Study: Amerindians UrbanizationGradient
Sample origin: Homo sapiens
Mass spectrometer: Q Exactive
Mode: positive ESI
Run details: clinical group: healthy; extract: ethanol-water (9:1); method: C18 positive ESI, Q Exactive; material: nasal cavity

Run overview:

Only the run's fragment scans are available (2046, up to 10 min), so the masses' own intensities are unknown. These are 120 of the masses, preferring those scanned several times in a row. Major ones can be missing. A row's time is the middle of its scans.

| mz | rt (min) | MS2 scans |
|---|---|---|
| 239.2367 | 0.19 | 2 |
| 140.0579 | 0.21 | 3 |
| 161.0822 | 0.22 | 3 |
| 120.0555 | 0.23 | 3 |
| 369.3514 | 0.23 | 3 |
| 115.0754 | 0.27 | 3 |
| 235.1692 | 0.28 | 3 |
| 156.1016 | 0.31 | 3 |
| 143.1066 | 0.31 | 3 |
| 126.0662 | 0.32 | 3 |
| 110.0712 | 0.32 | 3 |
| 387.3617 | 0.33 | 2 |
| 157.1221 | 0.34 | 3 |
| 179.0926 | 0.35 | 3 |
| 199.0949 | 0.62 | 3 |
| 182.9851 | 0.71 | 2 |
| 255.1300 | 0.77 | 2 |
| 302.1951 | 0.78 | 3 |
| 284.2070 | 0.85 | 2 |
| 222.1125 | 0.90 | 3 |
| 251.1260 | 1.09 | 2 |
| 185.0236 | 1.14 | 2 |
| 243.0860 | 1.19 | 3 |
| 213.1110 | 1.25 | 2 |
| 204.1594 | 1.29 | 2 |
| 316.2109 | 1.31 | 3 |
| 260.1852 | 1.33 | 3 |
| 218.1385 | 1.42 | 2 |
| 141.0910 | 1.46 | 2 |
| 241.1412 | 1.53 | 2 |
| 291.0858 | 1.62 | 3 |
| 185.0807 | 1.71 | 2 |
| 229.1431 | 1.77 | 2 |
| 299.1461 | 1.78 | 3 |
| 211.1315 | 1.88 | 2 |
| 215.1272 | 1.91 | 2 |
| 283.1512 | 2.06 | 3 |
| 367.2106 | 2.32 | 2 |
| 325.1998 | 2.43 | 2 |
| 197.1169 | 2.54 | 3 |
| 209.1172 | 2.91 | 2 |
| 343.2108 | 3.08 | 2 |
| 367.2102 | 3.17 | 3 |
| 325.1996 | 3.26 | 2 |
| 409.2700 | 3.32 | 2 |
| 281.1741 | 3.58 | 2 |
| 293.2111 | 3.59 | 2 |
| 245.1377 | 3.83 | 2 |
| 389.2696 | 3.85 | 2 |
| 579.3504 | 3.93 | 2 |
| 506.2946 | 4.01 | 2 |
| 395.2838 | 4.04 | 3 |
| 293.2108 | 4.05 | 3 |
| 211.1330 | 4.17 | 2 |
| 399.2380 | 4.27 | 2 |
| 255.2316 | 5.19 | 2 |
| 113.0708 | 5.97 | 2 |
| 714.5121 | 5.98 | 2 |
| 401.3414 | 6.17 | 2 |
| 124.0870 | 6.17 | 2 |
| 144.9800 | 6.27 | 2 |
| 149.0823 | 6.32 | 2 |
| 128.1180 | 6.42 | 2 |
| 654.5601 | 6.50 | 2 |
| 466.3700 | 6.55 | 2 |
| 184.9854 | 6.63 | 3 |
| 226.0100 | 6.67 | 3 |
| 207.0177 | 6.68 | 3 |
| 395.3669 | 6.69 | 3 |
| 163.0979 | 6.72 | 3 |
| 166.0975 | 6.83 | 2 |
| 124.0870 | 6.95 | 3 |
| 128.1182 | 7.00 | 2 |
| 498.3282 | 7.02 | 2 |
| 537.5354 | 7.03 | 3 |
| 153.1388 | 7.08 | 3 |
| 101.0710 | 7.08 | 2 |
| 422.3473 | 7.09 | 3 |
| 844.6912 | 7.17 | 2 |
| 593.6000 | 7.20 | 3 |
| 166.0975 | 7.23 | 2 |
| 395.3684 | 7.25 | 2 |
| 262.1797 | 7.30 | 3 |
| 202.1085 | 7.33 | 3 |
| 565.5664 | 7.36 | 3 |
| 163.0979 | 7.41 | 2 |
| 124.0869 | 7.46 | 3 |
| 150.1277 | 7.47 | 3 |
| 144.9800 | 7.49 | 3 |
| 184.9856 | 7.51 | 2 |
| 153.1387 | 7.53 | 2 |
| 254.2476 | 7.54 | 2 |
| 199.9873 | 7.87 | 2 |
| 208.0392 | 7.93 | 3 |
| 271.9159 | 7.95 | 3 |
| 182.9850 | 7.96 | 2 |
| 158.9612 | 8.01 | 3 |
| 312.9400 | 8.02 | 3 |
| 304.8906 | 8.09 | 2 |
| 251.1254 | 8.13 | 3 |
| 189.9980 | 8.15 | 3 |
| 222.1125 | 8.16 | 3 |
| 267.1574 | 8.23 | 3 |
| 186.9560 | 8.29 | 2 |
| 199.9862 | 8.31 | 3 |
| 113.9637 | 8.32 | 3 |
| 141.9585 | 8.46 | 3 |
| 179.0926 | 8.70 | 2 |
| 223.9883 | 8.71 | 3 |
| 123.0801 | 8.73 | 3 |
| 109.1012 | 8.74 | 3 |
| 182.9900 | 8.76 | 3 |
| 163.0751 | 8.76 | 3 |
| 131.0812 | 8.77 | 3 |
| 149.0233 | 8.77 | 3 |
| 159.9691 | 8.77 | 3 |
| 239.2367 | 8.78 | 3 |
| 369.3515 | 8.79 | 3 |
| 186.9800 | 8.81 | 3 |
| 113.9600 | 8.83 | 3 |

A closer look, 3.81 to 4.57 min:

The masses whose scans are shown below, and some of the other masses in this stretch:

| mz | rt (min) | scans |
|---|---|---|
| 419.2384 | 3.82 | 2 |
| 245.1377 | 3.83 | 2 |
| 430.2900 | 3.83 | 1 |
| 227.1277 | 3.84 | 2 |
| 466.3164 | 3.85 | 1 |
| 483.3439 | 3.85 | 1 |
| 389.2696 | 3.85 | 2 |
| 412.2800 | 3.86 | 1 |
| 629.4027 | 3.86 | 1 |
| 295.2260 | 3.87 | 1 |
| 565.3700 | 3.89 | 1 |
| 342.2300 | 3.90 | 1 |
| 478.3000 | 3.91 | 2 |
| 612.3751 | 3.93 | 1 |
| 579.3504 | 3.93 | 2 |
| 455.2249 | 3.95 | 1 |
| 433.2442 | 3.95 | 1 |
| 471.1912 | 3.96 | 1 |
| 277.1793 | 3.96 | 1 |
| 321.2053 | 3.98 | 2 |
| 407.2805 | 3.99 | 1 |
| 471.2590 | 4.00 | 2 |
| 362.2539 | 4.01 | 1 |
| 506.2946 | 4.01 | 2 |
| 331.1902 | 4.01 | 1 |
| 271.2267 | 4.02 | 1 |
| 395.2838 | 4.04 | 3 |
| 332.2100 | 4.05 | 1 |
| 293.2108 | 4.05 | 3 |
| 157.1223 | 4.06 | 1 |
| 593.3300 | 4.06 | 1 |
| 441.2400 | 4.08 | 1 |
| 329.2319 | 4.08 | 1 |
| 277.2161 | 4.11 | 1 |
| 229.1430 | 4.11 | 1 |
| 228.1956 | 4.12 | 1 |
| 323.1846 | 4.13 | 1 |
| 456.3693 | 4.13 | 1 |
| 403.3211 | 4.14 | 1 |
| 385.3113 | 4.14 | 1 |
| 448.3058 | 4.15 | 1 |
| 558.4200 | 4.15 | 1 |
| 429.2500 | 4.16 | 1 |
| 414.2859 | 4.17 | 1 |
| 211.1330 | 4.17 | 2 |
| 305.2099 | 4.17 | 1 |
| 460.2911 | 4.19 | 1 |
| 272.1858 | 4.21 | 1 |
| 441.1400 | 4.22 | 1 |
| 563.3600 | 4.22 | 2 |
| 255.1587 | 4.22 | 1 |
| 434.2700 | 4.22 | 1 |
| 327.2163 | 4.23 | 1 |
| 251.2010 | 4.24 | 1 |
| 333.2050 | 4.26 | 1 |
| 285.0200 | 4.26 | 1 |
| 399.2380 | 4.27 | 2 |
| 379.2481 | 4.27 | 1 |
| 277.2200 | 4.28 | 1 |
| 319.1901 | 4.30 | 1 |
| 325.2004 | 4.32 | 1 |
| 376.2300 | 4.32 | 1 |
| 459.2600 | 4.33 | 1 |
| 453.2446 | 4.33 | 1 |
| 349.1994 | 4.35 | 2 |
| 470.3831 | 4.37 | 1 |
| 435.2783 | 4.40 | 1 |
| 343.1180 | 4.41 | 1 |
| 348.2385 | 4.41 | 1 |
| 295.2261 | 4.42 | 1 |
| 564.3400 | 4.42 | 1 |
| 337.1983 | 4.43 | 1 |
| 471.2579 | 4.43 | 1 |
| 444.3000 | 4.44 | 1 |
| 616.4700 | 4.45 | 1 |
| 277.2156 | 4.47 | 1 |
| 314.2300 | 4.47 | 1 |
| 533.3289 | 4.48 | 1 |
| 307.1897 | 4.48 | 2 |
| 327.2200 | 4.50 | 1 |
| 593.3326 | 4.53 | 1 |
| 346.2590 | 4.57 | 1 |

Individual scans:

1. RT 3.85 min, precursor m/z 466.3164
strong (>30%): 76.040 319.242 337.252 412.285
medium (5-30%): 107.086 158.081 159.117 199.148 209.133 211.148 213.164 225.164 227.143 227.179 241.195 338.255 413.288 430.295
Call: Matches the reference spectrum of glycocholic acid. Formula C26H43NO6, ion [M+H]+, structure CC(CCC(=O)NCC(=O)O)C1CCC2C3C(O)CC4CC(O)CCC4(C)C3CC(O)C12C. Belongs to Lipids and lipid-like molecules / Steroids and steroid derivatives.
Annotated peaks:
  430.295 C26H40NO4+ (2 H2O lost)
  412.285 C26H38NO3+ (3 H2O lost)
  337.252 C24H33O+
  319.242 C24H31+
  241.195 C18H25+
  227.179 C17H23+
  227.143 C16H19O+
  225.164 C17H21+
  213.164 C16H21+
  211.148 C16H19+
  209.133 C16H17+
  199.148 C15H19+
  159.117 C12H15+
  158.081 C7H12NO3+ from *C(C)CCC(=O)NCC(=O)O
  107.086 C8H11+
  76.040 C2H6NO2+

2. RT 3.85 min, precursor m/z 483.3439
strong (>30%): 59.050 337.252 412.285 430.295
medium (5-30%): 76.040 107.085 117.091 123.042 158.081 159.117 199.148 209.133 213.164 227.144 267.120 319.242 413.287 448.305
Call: Elutes with scan 1, and together they fit one molecule, C26H43NO6, as [M+H]+ there and [M+NH4]+ here. Level 3: C26H43NO6 | [M+NH4]+ | glycocholic acid or isomer | CC(CCC(=O)NCC(=O)O)C1CCC2C3C(O)CC4CC(O)CCC4(C)C3CC(O)C12C. Belongs to Steroids and steroid derivatives.
Annotated peaks:
  430.295 C26H40NO4+ (2 H2O + NH3 lost)
  412.285 C26H38NO3+
  337.252 C24H33O+
  319.242 C24H31+
  227.144 C16H19O+
  213.164 C16H21+
  209.133 C16H17+
  199.148 C15H19+
  159.117 C12H15+
  158.081 C7H12NO3+
  107.085 C8H11+
  76.040 C2H6NO2+

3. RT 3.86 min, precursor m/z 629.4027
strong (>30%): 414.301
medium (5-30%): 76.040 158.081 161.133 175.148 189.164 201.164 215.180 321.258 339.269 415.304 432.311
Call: Ion C32H57N2O10+, likely [M+NH4]+ of C32H53NO10; structure open.

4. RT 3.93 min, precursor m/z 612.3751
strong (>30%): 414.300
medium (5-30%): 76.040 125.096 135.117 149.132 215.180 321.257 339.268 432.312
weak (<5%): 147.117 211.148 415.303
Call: Appears at about the same time as scan 3, and together they fit one molecule, C32H53NO10, as [M+NH4]+ there and [M+H]+ here. Tentatively CC(CCC(=O)NCC(=O)O)C1CCC2C3CCC4CC(OC5OC(CO)C(O)C(O)C5O)CCC4(C)C3CC(O)C12C or a related isomer (C32H53NO10, [M+H]+). Likely class: Steroids and steroid derivatives.
Annotated peaks:
  432.312 C26H42NO4+
  414.300 C26H40NO3+
  339.268 C24H35O+
  321.257 C24H33+
  215.180 C16H23+
  211.148 C16H19+
  149.132 C11H17+
  147.117 C11H15+
  135.117 C10H15+
  76.040 C2H6NO2+
Chance of each structure for C32H53NO10 [M+H]+:
  CC(CCC(=O)NCC(=O)O)C1CCC2C3CCC4CC(OC5OC(CO)C(O)C(O)C5O)CCC4(C)C3CC(O)C12C (0.33)
  other (0.67)

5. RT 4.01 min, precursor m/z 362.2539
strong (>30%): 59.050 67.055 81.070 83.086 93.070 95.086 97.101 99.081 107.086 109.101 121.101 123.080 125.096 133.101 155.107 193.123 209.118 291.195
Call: Ion C18H36NO6+, likely [M+NH4]+ of C18H32O6; structure open.
Annotated peaks:
  291.195 C18H27O3+
  193.123 C12H17O2+
  155.107 C9H15O2+
  123.080 C8H11O+
  109.101 C8H13+
  107.086 C8H11+
  99.081 C6H11O+
  97.101 C7H13+
  95.086 C7H11+
  93.070 C7H9+
  83.086 C6H11+
  81.070 C6H9+
  67.055 C5H7+
  59.050 C3H7O+

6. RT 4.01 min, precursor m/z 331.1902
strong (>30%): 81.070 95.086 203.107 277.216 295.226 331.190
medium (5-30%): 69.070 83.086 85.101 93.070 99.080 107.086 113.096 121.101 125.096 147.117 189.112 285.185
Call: Ion formula C20H27O4+; adduct and structure open.
Annotated peaks:
  331.190 C20H27O4+ (precursor)
  285.185 C19H25O2+ (CH2O2 lost)
  203.107 C13H15O2+
  189.112 C9H17O4+
  147.117 C11H15+
  113.096 C7H13O+
  107.086 C8H11+
  99.080 C6H11O+
  95.086 C7H11+
  93.070 C7H9+
  85.101 C6H13+
  83.086 C6H11+
  81.070 C6H9+
  69.070 C5H9+

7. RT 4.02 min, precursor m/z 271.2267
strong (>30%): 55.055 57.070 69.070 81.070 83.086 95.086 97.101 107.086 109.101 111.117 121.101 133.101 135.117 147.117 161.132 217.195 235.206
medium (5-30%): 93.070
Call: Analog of 16-hydroxypalmitic acid (O=C(O)CCCCCCCCCCCCCCCO); mass difference -2.0157, -H2. Ion C16H31O3+, neutral C16H30O3. Likely change: two fewer hydrogens (one more ring or double bond). The scaffold is a hypothesis.
Annotated peaks:
  235.206 C16H27O+ (2 H2O lost)
  217.195 C16H25+ (3 H2O lost)
  147.117 C11H15+
  135.117 C10H15+
  111.117 C8H15+
  109.101 C8H13+
  107.086 C8H11+
  97.101 C7H13+
  95.086 C7H11+
  93.070 C7H9+
  83.086 C6H11+
  81.070 C6H9+
  69.070 C5H9+
  57.070 C4H9+
  55.055 C4H7+

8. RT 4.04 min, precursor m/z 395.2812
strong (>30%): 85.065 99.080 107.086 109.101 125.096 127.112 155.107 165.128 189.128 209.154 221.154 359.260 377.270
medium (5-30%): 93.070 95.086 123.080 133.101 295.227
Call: Ion formula C23H39O5+; adduct and structure open.
Annotated peaks:
  377.270 C23H37O4+ (H2O lost)
  359.260 C23H35O3+ (2 H2O lost)
  295.227 C18H31O3+
  221.154 C14H21O2+
  209.154 C13H21O2+
  189.128 C13H17O+
  165.128 C11H17O+
  155.107 C9H15O2+
  127.112 C8H15O+
  123.080 C8H11O+
  109.101 C8H13+
  107.086 C8H11+
  99.080 C6H11O+
  95.086 C7H11+
  93.070 C7H9+
  85.065 C5H9O+

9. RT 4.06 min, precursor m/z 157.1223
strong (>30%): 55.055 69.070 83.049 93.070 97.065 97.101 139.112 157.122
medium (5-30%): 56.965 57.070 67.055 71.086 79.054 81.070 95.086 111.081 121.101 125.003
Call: Ion formula C9H17O2+; adduct and structure open. Likely class: Lactones.
Annotated peaks:
  157.122 C9H17O2+ (precursor)
  139.112 C9H15O+ (H2O lost)
  111.081 C7H11O+ (C2H6O lost)
  97.101 C7H13+ (C2H4O2 lost)
  97.065 C6H9O+ (C3H8O lost)
  95.086 C7H11+ (C2H6O2 lost)
  93.070 C7H9+
  83.049 C5H7O+ (C4H10O lost)
  81.070 C6H9+ (C3H8O2 lost)
  79.054 C6H7+
  71.086 C5H11+ (C4H6O2 lost)
  69.070 C5H9+ (C4H8O2 lost)
  67.055 C5H7+ (C4H10O2 lost)
  57.070 C4H9+
  55.055 C4H7+

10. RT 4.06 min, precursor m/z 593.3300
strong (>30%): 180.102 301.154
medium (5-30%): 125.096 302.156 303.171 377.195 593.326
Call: Ion C33H45N4O6+, likely [M+H]+ of C33H44N4O6; structure open. Likely class: Tetrapyrroles and derivatives.
Annotated peaks:
  377.195 C21H29O6+
  303.171 C17H23N2O3+
  301.154 C17H21N2O3+
  180.102 C10H14NO2+

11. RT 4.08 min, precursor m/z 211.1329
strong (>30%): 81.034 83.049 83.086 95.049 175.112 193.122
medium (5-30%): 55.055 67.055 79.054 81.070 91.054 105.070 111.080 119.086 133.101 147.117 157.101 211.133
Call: Ion formula C12H19O3+; adduct and structure open.
Annotated peaks:
  211.133 C12H19O3+ (precursor)
  193.122 C12H17O2+ (H2O lost)
  175.112 C12H15O+ (2 H2O lost)
  157.101 C12H13+ (3 H2O lost)
  147.117 C11H15+ (CH2O2 + H2O lost)
  119.086 C9H11+ (C3H8O3 lost)
  111.080 C7H11O+
  105.070 C8H9+
  95.049 C6H7O+
  91.054 C7H7+
  83.086 C6H11+
  83.049 C5H7O+
  81.070 C6H9+
  81.034 C5H5O+
  79.054 C6H7+
  67.055 C5H7+
  55.055 C4H7+

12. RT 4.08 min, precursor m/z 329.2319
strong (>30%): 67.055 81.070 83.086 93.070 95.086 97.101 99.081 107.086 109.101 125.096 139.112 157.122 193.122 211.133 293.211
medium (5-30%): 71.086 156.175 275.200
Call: Ion C18H33O5+, likely [M+H]+ of C18H32O5; structure open.
Annotated peaks:
  293.211 C18H29O3+ (2 H2O lost)
  275.200 C18H27O2+ (3 H2O lost)
  211.133 C12H19O3+
  157.122 C9H17O2+
  139.112 C9H15O+
  109.101 C8H13+
  107.086 C8H11+
  99.081 C6H11O+
  97.101 C7H13+
  95.086 C7H11+
  93.070 C7H9+
  83.086 C6H11+
  81.070 C6H9+
  71.086 C5H11+
  67.055 C5H7+

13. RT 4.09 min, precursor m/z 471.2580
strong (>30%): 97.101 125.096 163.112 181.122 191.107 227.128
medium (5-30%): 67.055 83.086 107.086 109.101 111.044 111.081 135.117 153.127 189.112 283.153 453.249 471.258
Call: Tentative composition C24H39O9+.
Annotated peaks:
  471.258 C24H39O9+ (precursor)
  453.249 C24H37O8+ (H2O lost)
  283.153 C15H23O5+
  227.128 C12H19O4+
  191.107 C12H15O2+
  189.112 C9H17O4+
  181.122 C11H17O2+
  163.112 C11H15O+
  153.127 C10H17O+
  135.117 C10H15+
  111.081 C7H11O+
  111.044 C6H7O2+
  109.101 C8H13+
  107.086 C8H11+
  97.101 C7H13+
  83.086 C6H11+
  67.055 C5H7+

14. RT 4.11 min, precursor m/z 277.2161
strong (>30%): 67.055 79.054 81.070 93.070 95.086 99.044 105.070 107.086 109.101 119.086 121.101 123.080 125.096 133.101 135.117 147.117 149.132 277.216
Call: Ion formula C18H29O2+; adduct and structure open. Likely class: Prenol lipids.
Annotated peaks:
  277.216 C18H29O2+ (precursor)
  149.132 C11H17+
  147.117 C11H15+
  135.117 C10H15+
  123.080 C8H11O+
  119.086 C9H11+
  109.101 C8H13+
  107.086 C8H11+
  105.070 C8H9+
  99.044 C5H7O2+
  95.086 C7H11+
  93.070 C7H9+
  81.070 C6H9+
  79.054 C6H7+
  67.055 C5H7+

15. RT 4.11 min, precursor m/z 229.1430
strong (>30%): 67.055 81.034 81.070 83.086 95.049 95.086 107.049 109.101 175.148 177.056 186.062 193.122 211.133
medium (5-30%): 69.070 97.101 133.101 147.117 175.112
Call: Ion formula C12H21O4+; adduct and structure open.
Annotated peaks:
  211.133 C12H19O3+ (H2O lost)
  193.122 C12H17O2+ (2 H2O lost)
  175.112 C12H15O+ (3 H2O lost)
  147.117 C11H15+
  109.101 C8H13+
  107.049 C7H7O+
  97.101 C7H13+
  95.086 C7H11+
  95.049 C6H7O+
  83.086 C6H11+
  81.070 C6H9+
  81.034 C5H5O+
  69.070 C5H9+
  67.055 C5H7+

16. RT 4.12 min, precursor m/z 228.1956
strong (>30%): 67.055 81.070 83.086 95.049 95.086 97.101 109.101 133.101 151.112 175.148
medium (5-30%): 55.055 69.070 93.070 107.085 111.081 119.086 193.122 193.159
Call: Ion formula C13H26NO2+; adduct and structure open. Likely class: Fatty Acyls.
Annotated peaks:
  193.159 C13H21O+ (H2O + NH3 lost)
  175.148 C13H19+ (2 H2O + NH3 lost)
  151.112 C10H15O+
  119.086 C9H11+
  111.081 C7H11O+
  109.101 C8H13+
  107.085 C8H11+
  97.101 C7H13+
  95.086 C7H11+
  95.049 C6H7O+
  93.070 C7H9+
  83.086 C6H11+
  81.070 C6H9+
  69.070 C5H9+
  67.055 C5H7+
  55.055 C4H7+

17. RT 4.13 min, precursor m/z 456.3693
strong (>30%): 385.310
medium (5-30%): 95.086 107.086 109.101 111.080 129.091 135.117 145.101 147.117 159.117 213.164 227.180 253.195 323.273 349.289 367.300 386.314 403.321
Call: Tentatively CC(O)C(O)CCC(C)C1CCC2C3C(O)CC4CC(O)CCC4(C)C3CC(O)C12C or a related isomer (C26H46O5, [M+NH4]+). Likely class: Steroids and steroid derivatives.
Annotated peaks:
  403.321 C26H43O3+ (2 H2O + NH3 lost)
  385.310 C26H41O2+
  367.300 C26H39O+
  323.273 C24H35+
  227.180 C17H23+
  213.164 C16H21+
  159.117 C12H15+
  147.117 C11H15+
  145.101 C11H13+
  135.117 C10H15+
  129.091 C7H13O2+
  111.080 C7H11O+
  109.101 C8H13+
  107.086 C8H11+
  95.086 C7H11+
Chance of each structure for C26H46O5 [M+NH4]+:
  CC(O)C(O)CCC(C)C1CCC2C3C(O)CC4CC(O)CCC4(C)C3CC(O)C12C (0.22)
  CC(CCC(O)CCO)C1CCC2C3C(O)CC4CC(O)CCC4(C)C3CC(O)C12C (0.13)
  other (0.65)

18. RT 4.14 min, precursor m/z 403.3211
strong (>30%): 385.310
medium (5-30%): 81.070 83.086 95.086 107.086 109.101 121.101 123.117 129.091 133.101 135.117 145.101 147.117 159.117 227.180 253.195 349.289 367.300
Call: Elutes with scan 17, and the two masses fit one molecule, C26H46O5, as [M+NH4]+ there and [M+H-2H2O]+ here. The ion is then C26H43O3+.
Annotated peaks:
  385.310 C26H41O2+ (H2O lost)
  367.300 C26H39O+ (2 H2O lost)
  349.289 C26H37+ (3 H2O lost)
  227.180 C17H23+
  159.117 C12H15+
  147.117 C11H15+
  145.101 C11H13+
  135.117 C10H15+
  129.091 C7H13O2+
  123.117 C9H15+
  109.101 C8H13+
  107.086 C8H11+
  95.086 C7H11+
  83.086 C6H11+
  81.070 C6H9+

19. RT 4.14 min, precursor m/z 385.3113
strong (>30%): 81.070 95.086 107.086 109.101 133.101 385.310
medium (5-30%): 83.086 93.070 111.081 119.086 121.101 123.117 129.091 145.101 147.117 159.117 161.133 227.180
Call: Ion formula C26H41O2+; adduct and structure open. Likely class: Steroids and steroid derivatives.
Annotated peaks:
  385.310 C26H41O2+ (precursor)
  227.180 C17H23+
  161.133 C12H17+
  159.117 C12H15+
  147.117 C11H15+
  145.101 C11H13+
  129.091 C7H13O2+
  123.117 C9H15+
  119.086 C9H11+
  111.081 C7H11O+
  109.101 C8H13+
  107.086 C8H11+
  95.086 C7H11+
  93.070 C7H9+
  83.086 C6H11+
  81.070 C6H9+

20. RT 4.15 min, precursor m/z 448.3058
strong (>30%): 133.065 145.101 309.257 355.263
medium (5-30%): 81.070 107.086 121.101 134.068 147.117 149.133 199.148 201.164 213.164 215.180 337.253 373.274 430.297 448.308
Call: Ion formula C26H42NO5+; adduct and structure open. Likely class: Steroids and steroid derivatives.
Annotated peaks:
  448.308 C26H42NO5+ (precursor)
  430.297 C26H40NO4+ (H2O lost)
  373.274 C24H37O3+ (C2H5NO2 lost)
  355.263 C24H35O2+ (C2H7NO3 lost)
  337.253 C24H33O+
  309.257 C23H33+
  215.180 C16H23+
  213.164 C16H21+
  201.164 C15H21+
  199.148 C15H19+
  149.133 C11H17+
  147.117 C11H15+
  145.101 C11H13+
  133.065 C9H9O+
  107.086 C8H11+
  81.070 C6H9+

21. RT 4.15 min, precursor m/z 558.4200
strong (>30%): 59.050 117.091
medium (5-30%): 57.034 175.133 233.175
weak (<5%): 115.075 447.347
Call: Best structure, with high confidence: PPG (9), CC(O)COC(C)COC(C)COC(C)COC(C)COC(C)COC(C)COC(C)COC(C)CO (C27H56O10, [M+NH4]+). Likely class: Organooxygen compounds.
Annotated peaks:
  233.175 C12H25O4+
  175.133 C9H19O3+
  117.091 C6H13O2+
  115.075 C6H11O2+
  59.050 C3H7O+
  57.034 C3H5O+
Chance of each structure for C27H56O10 [M+NH4]+:
  PPG (9), CC(O)COC(C)COC(C)COC(C)COC(C)COC(C)COC(C)COC(C)COC(C)CO (0.91)
  other (0.09)

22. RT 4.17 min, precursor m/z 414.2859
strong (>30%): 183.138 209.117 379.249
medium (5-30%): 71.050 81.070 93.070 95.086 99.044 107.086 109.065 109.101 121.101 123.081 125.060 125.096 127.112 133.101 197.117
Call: Ion C22H40NO6+, likely [M+NH4]+ of C22H36O6; structure open.
Annotated peaks:
  379.249 C22H35O5+ (H2O + NH3 lost)
  209.117 C12H17O3+
  197.117 C11H17O3+
  183.138 C11H19O2+
  127.112 C8H15O+
  125.060 C7H9O2+
  123.081 C8H11O+
  109.101 C8H13+
  109.065 C7H9O+
  107.086 C8H11+
  99.044 C5H7O2+
  95.086 C7H11+
  93.070 C7H9+
  81.070 C6H9+
  71.050 C4H7O+

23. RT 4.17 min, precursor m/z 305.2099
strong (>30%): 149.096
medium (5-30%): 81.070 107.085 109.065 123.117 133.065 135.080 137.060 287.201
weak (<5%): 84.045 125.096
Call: Ion C19H29O3+, likely [M+H]+ of C19H28O3; structure open.
Annotated peaks:
  287.201 C19H27O2+ (H2O lost)
  149.096 C10H13O+
  137.060 C8H9O2+
  135.080 C9H11O+
  133.065 C9H9O+
  123.117 C9H15+
  109.065 C7H9O+
  107.085 C8H11+
  81.070 C6H9+

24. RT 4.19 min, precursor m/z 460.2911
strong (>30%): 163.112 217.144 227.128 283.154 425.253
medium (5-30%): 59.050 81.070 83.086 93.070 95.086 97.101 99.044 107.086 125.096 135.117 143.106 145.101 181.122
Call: Ion C23H42NO8+, likely [M+NH4]+ of C23H38O8; structure open.
Annotated peaks:
  425.253 C23H37O7+ (H2O + NH3 lost)
  283.154 C15H23O5+
  227.128 C12H19O4+
  217.144 C11H21O4+
  181.122 C11H17O2+
  163.112 C11H15O+
  145.101 C11H13+
  143.106 C8H15O2+
  135.117 C10H15+
  107.086 C8H11+
  99.044 C5H7O2+
  97.101 C7H13+
  95.086 C7H11+
  93.070 C7H9+
  83.086 C6H11+
  81.070 C6H9+
  59.050 C3H7O+

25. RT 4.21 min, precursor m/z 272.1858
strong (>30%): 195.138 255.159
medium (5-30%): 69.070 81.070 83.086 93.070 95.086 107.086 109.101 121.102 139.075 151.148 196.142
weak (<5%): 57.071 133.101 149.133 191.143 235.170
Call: Ion formula C14H26NO4+; adduct and structure open.
Annotated peaks:
  255.159 C14H23O4+ (NH3 lost)
  195.138 C12H19O2+ (C2H7NO2 lost)
  191.143 C13H19O+
  151.148 C11H19+
  149.133 C11H17+
  139.075 C8H11O2+
  109.101 C8H13+
  107.086 C8H11+
  95.086 C7H11+
  93.070 C7H9+
  83.086 C6H11+
  81.070 C6H9+
  69.070 C5H9+
  57.071 C4H9+

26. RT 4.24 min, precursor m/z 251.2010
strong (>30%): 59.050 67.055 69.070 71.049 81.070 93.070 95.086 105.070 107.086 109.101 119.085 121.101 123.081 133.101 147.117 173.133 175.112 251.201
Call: Ion formula C16H27O2+; adduct and structure open.
Annotated peaks:
  251.201 C16H27O2+ (precursor)
  173.133 C13H17+
  147.117 C11H15+
  123.081 C8H11O+
  119.085 C9H11+
  109.101 C8H13+
  107.086 C8H11+
  105.070 C8H9+
  95.086 C7H11+
  93.070 C7H9+
  81.070 C6H9+
  71.049 C4H7O+
  69.070 C5H9+
  67.055 C5H7+
  59.050 C3H7O+

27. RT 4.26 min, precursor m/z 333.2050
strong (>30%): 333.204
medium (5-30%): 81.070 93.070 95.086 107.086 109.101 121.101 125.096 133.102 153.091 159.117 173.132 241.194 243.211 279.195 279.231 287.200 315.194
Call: Ion formula C20H29O4+; adduct and structure open.
Annotated peaks:
  333.204 C20H29O4+ (precursor)
  287.200 C19H27O2+ (CH2O2 lost)
  279.195 C17H27O3+ (C3H2O lost)
  243.211 C18H27+ (C2H2O4 lost)
  241.194 C18H25+ (C2H4O4 lost)
  173.132 C13H17+
  159.117 C12H15+
  153.091 C9H13O2+
  109.101 C8H13+
  107.086 C8H11+
  95.086 C7H11+
  93.070 C7H9+
  81.070 C6H9+

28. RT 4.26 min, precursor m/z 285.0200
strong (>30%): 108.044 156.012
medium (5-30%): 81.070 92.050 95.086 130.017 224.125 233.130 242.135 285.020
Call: Tentatively Sulfachloropyridazine, Nc1ccc(S(=O)(=O)Nc2ccc(Cl)nn2)cc1 (C10H9ClN4O2S, [M+H]+). Likely class: Benzene and substituted derivatives.
Annotated peaks:
  285.020 C10H10ClN4O2S+ (precursor)
  156.012 C6H6NO2S+
  130.017 C4H5ClN3+
  108.044 C6H6NO+
  92.050 C6H6N+
  81.070 C6H9+
Chance of each structure for C10H9ClN4O2S [M+H]+:
  Sulfachloropyridazine, Nc1ccc(S(=O)(=O)Nc2ccc(Cl)nn2)cc1 (0.58)
  Sulfaclozine, Nc1ccc(S(=O)(=O)Nc2cncc(Cl)n2)cc1 (0.37)
  other (0.05)

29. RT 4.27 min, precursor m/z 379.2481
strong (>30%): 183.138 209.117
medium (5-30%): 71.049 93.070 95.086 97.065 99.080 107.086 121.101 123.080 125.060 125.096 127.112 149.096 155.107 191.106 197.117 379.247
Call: Ion formula C22H35O5+; adduct and structure open.
Annotated peaks:
  379.247 C22H35O5+ (precursor)
  209.117 C12H17O3+
  197.117 C11H17O3+
  191.106 C12H15O2+
  183.138 C11H19O2+
  155.107 C9H15O2+
  149.096 C10H13O+
  127.112 C8H15O+
  125.060 C7H9O2+
  123.080 C8H11O+
  107.086 C8H11+
  99.080 C6H11O+
  97.065 C6H9O+
  95.086 C7H11+
  93.070 C7H9+
  71.049 C4H7O+

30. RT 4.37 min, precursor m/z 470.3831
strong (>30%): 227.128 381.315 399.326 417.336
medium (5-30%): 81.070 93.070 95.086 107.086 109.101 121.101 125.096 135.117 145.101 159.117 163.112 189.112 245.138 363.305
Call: Ion C27H52NO5+, likely [M+NH4]+ of C27H48O5; structure open.
Annotated peaks:
  417.336 C27H45O3+ (2 H2O + NH3 lost)
  399.326 C27H43O2+
  381.315 C27H41O+
  245.138 C12H21O5+
  227.128 C12H19O4+
  189.112 C9H17O4+
  163.112 C11H15O+
  159.117 C12H15+
  145.101 C11H13+
  135.117 C10H15+
  109.101 C8H13+
  107.086 C8H11+
  95.086 C7H11+
  93.070 C7H9+
  81.070 C6H9+

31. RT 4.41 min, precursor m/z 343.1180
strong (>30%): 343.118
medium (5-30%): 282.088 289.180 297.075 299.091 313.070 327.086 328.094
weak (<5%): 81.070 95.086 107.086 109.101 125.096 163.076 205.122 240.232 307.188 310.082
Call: [M+H]+ of C19H18O6; probably zapotin, COc1cccc(OC)c1-c1cc(=O)c2c(OC)c(OC)ccc2o1 or a near isomer.
Annotated peaks:
  343.118 C19H19O6+ (precursor)
  328.094 C18H16O6+•
  327.086 C18H15O6+ (CH4 lost)
  313.070 C17H13O6+ (C2H6 lost)
  310.082 C18H14O5+•
  299.091 C17H15O5+ (C2H4O lost)
  297.075 C17H13O5+ (C2H6O lost)
  282.088 C17H14O4+•
  163.076 C10H11O2+
  109.101 C8H13+
  107.086 C8H11+
  95.086 C7H11+
  81.070 C6H9+

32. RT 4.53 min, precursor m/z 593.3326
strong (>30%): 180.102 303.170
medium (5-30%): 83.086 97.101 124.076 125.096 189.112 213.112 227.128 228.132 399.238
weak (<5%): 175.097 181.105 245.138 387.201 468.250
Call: Ion C33H45N4O6+, likely [M+H]+ of C33H44N4O6; structure open. Likely class: Tetrapyrroles and derivatives.
Annotated peaks:
  468.250 C26H34N3O5+
  399.238 C22H31N4O3+
  303.170 C17H23N2O3+
  245.138 C12H21O5+
  213.112 C11H17O4+
  189.112 C9H17O4+
  180.102 C10H14NO2+
  175.097 C8H15O4+
  124.076 C7H10NO+
  97.101 C7H13+
  83.086 C6H11+
Chance of each structure for C33H44N4O6 [M+H]+:
  Urobilinogen, CCC1=C(C)C(Cc2[nH]c(Cc3[nH]c(CC4NC(=O)C(C)=C4CC)c(C)c3CCC(=O)O)c(CCC(=O)O)c2C)NC1=O (0.27)
  other (0.73)

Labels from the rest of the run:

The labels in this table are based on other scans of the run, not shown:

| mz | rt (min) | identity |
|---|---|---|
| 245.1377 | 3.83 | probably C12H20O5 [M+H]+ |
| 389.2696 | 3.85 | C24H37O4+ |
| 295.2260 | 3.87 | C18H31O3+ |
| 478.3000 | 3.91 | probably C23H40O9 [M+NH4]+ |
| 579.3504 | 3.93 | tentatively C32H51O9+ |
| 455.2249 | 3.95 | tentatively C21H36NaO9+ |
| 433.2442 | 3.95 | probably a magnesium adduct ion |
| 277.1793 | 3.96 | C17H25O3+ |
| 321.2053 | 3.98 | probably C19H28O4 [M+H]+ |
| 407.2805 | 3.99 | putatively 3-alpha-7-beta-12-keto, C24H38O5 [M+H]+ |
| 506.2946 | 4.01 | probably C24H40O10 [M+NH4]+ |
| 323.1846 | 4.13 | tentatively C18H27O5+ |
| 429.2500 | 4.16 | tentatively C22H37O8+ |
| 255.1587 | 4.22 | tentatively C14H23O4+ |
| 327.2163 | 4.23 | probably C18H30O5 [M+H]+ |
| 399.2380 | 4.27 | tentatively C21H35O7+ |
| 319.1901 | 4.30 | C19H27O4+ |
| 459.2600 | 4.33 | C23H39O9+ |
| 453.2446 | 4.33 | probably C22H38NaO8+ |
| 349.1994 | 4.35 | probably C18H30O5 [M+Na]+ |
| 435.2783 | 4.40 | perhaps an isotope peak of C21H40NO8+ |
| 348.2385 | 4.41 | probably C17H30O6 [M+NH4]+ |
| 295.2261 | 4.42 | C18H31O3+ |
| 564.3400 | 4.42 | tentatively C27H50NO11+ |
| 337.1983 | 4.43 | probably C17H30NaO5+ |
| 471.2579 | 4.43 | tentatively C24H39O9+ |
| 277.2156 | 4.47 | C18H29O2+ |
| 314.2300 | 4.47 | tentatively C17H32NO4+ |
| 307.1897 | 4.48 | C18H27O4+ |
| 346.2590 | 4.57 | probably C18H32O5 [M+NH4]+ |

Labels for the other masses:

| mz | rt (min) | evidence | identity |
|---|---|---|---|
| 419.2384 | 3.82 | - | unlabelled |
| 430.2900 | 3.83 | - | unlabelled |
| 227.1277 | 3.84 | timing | probably [M+H-H2O]+ of the molecule that gives 245.1377 (C12H20O5) |
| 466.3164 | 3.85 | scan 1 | putatively glycocholic acid, C26H43NO6 [M+H]+ |
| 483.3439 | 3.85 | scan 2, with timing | probably [M+NH4]+ of the molecule that gives 466.3164 (putatively glycocholic acid) |
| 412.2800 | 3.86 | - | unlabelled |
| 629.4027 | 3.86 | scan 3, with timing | probably [M+NH4]+ of the molecule that gives 612.3751 (C32H53NO10) |
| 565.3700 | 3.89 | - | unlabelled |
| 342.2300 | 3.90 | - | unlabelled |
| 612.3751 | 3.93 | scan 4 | tentatively CC(CCC(=O)NCC(=O)O)C1CCC2C3CCC4CC(OC5OC(CO)C(O)C(O)C5O)CCC4(C)C3CC(O)C12C or an isomer, C32H53NO10 [M+H]+ |
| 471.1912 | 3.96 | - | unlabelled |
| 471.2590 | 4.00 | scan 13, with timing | probably [M+H-H2O]+ of the molecule that gives 506.2946 (C24H40O10) |
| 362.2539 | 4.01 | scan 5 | probably C18H32O6 [M+NH4]+ |
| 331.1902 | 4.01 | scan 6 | C20H27O4+ |
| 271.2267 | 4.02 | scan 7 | C16H31O3+ |
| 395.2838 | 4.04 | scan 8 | C23H39O5+ |
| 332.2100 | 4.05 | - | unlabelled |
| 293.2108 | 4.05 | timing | probably [M+H-2H2O]+ of the molecule that gives 329.2319 (C18H32O5) |
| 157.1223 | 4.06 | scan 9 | C9H17O2+ |
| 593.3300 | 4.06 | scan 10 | probably C33H44N4O6 [M+H]+ |
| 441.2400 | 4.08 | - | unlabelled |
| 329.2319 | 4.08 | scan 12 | probably C18H32O5 [M+H]+ |
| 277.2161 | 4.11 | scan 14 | C18H29O2+ |
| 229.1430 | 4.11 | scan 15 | C12H21O4+ |
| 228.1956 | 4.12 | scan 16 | C13H26NO2+ |
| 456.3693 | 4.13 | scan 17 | tentatively CC(O)C(O)CCC(C)C1CCC2C3C(O)CC4CC(O)CCC4(C)C3CC(O)C12C or an isomer, C26H46O5 [M+NH4]+ |
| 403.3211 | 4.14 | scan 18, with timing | probably [M+H-2H2O]+ of the molecule that gives 456.3693 (C26H46O5) |
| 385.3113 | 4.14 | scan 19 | C26H41O2+ |
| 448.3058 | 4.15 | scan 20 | C26H42NO5+ |
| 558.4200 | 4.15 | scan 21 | PPG (9), C27H56O10 [M+NH4]+, usually a lab contaminant |
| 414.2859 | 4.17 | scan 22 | probably C22H36O6 [M+NH4]+ |
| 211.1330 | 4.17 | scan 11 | C12H19O3+ |
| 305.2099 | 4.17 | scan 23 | probably C19H28O3 [M+H]+ |
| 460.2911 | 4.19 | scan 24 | probably C23H38O8 [M+NH4]+ |
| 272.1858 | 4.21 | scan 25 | C14H26NO4+ |
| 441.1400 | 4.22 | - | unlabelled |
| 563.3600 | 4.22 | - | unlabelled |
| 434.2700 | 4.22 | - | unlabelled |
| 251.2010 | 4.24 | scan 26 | C16H27O2+ |
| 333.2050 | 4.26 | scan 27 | C20H29O4+ |
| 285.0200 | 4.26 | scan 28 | tentatively Sulfachloropyridazine, C10H9ClN4O2S [M+H]+, often an added standard |
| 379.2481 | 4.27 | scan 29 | C22H35O5+ |
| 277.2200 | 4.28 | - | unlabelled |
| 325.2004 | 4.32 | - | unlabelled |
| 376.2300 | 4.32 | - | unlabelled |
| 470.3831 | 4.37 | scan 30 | probably C27H48O5 [M+NH4]+ |
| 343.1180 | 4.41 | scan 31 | likely zapotin or an isomer, C19H18O6 [M+H]+ |
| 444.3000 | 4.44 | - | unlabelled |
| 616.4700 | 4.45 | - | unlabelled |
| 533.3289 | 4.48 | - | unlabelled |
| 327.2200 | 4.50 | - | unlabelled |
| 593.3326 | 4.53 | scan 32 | probably C33H44N4O6 [M+H]+ |

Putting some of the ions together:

- At 3.83 min, 2 masses probably come from one molecule, C12H20O5: 245.1377 [M+H]+ and 227.1277 [M+H-H2O]+.
- At 3.85 min, 2 masses probably come from one molecule, putatively glycocholic acid (C26H43NO6): 466.3164 [M+H]+ and 483.3439 [M+NH4]+.
- At 3.93 min, 2 masses probably come from one molecule, tentatively CC(CCC(=O)NCC(=O)O)C1CCC2C3CCC4CC(OC5OC(CO)C(O)C(O)C5O)CCC4(C)C3CC(O)C12C or an isomer (C32H53NO10): 612.3751 [M+H]+ and 629.4027 [M+NH4]+.
- At 4.01 min, 2 masses probably come from one molecule, C24H40O10: 506.2946 [M+NH4]+ and 471.2590 [M+H-H2O]+.
- At 4.08 min, 2 masses probably come from one molecule, C18H32O5: 329.2319 [M+H]+ and 293.2108 [M+H-2H2O]+.
- At 4.13 min, 2 masses probably come from one molecule, tentatively CC(O)C(O)CCC(C)C1CCC2C3C(O)CC4CC(O)CCC4(C)C3CC(O)C12C or an isomer (C26H46O5): 456.3693 [M+NH4]+ and 403.3211 [M+H-2H2O]+.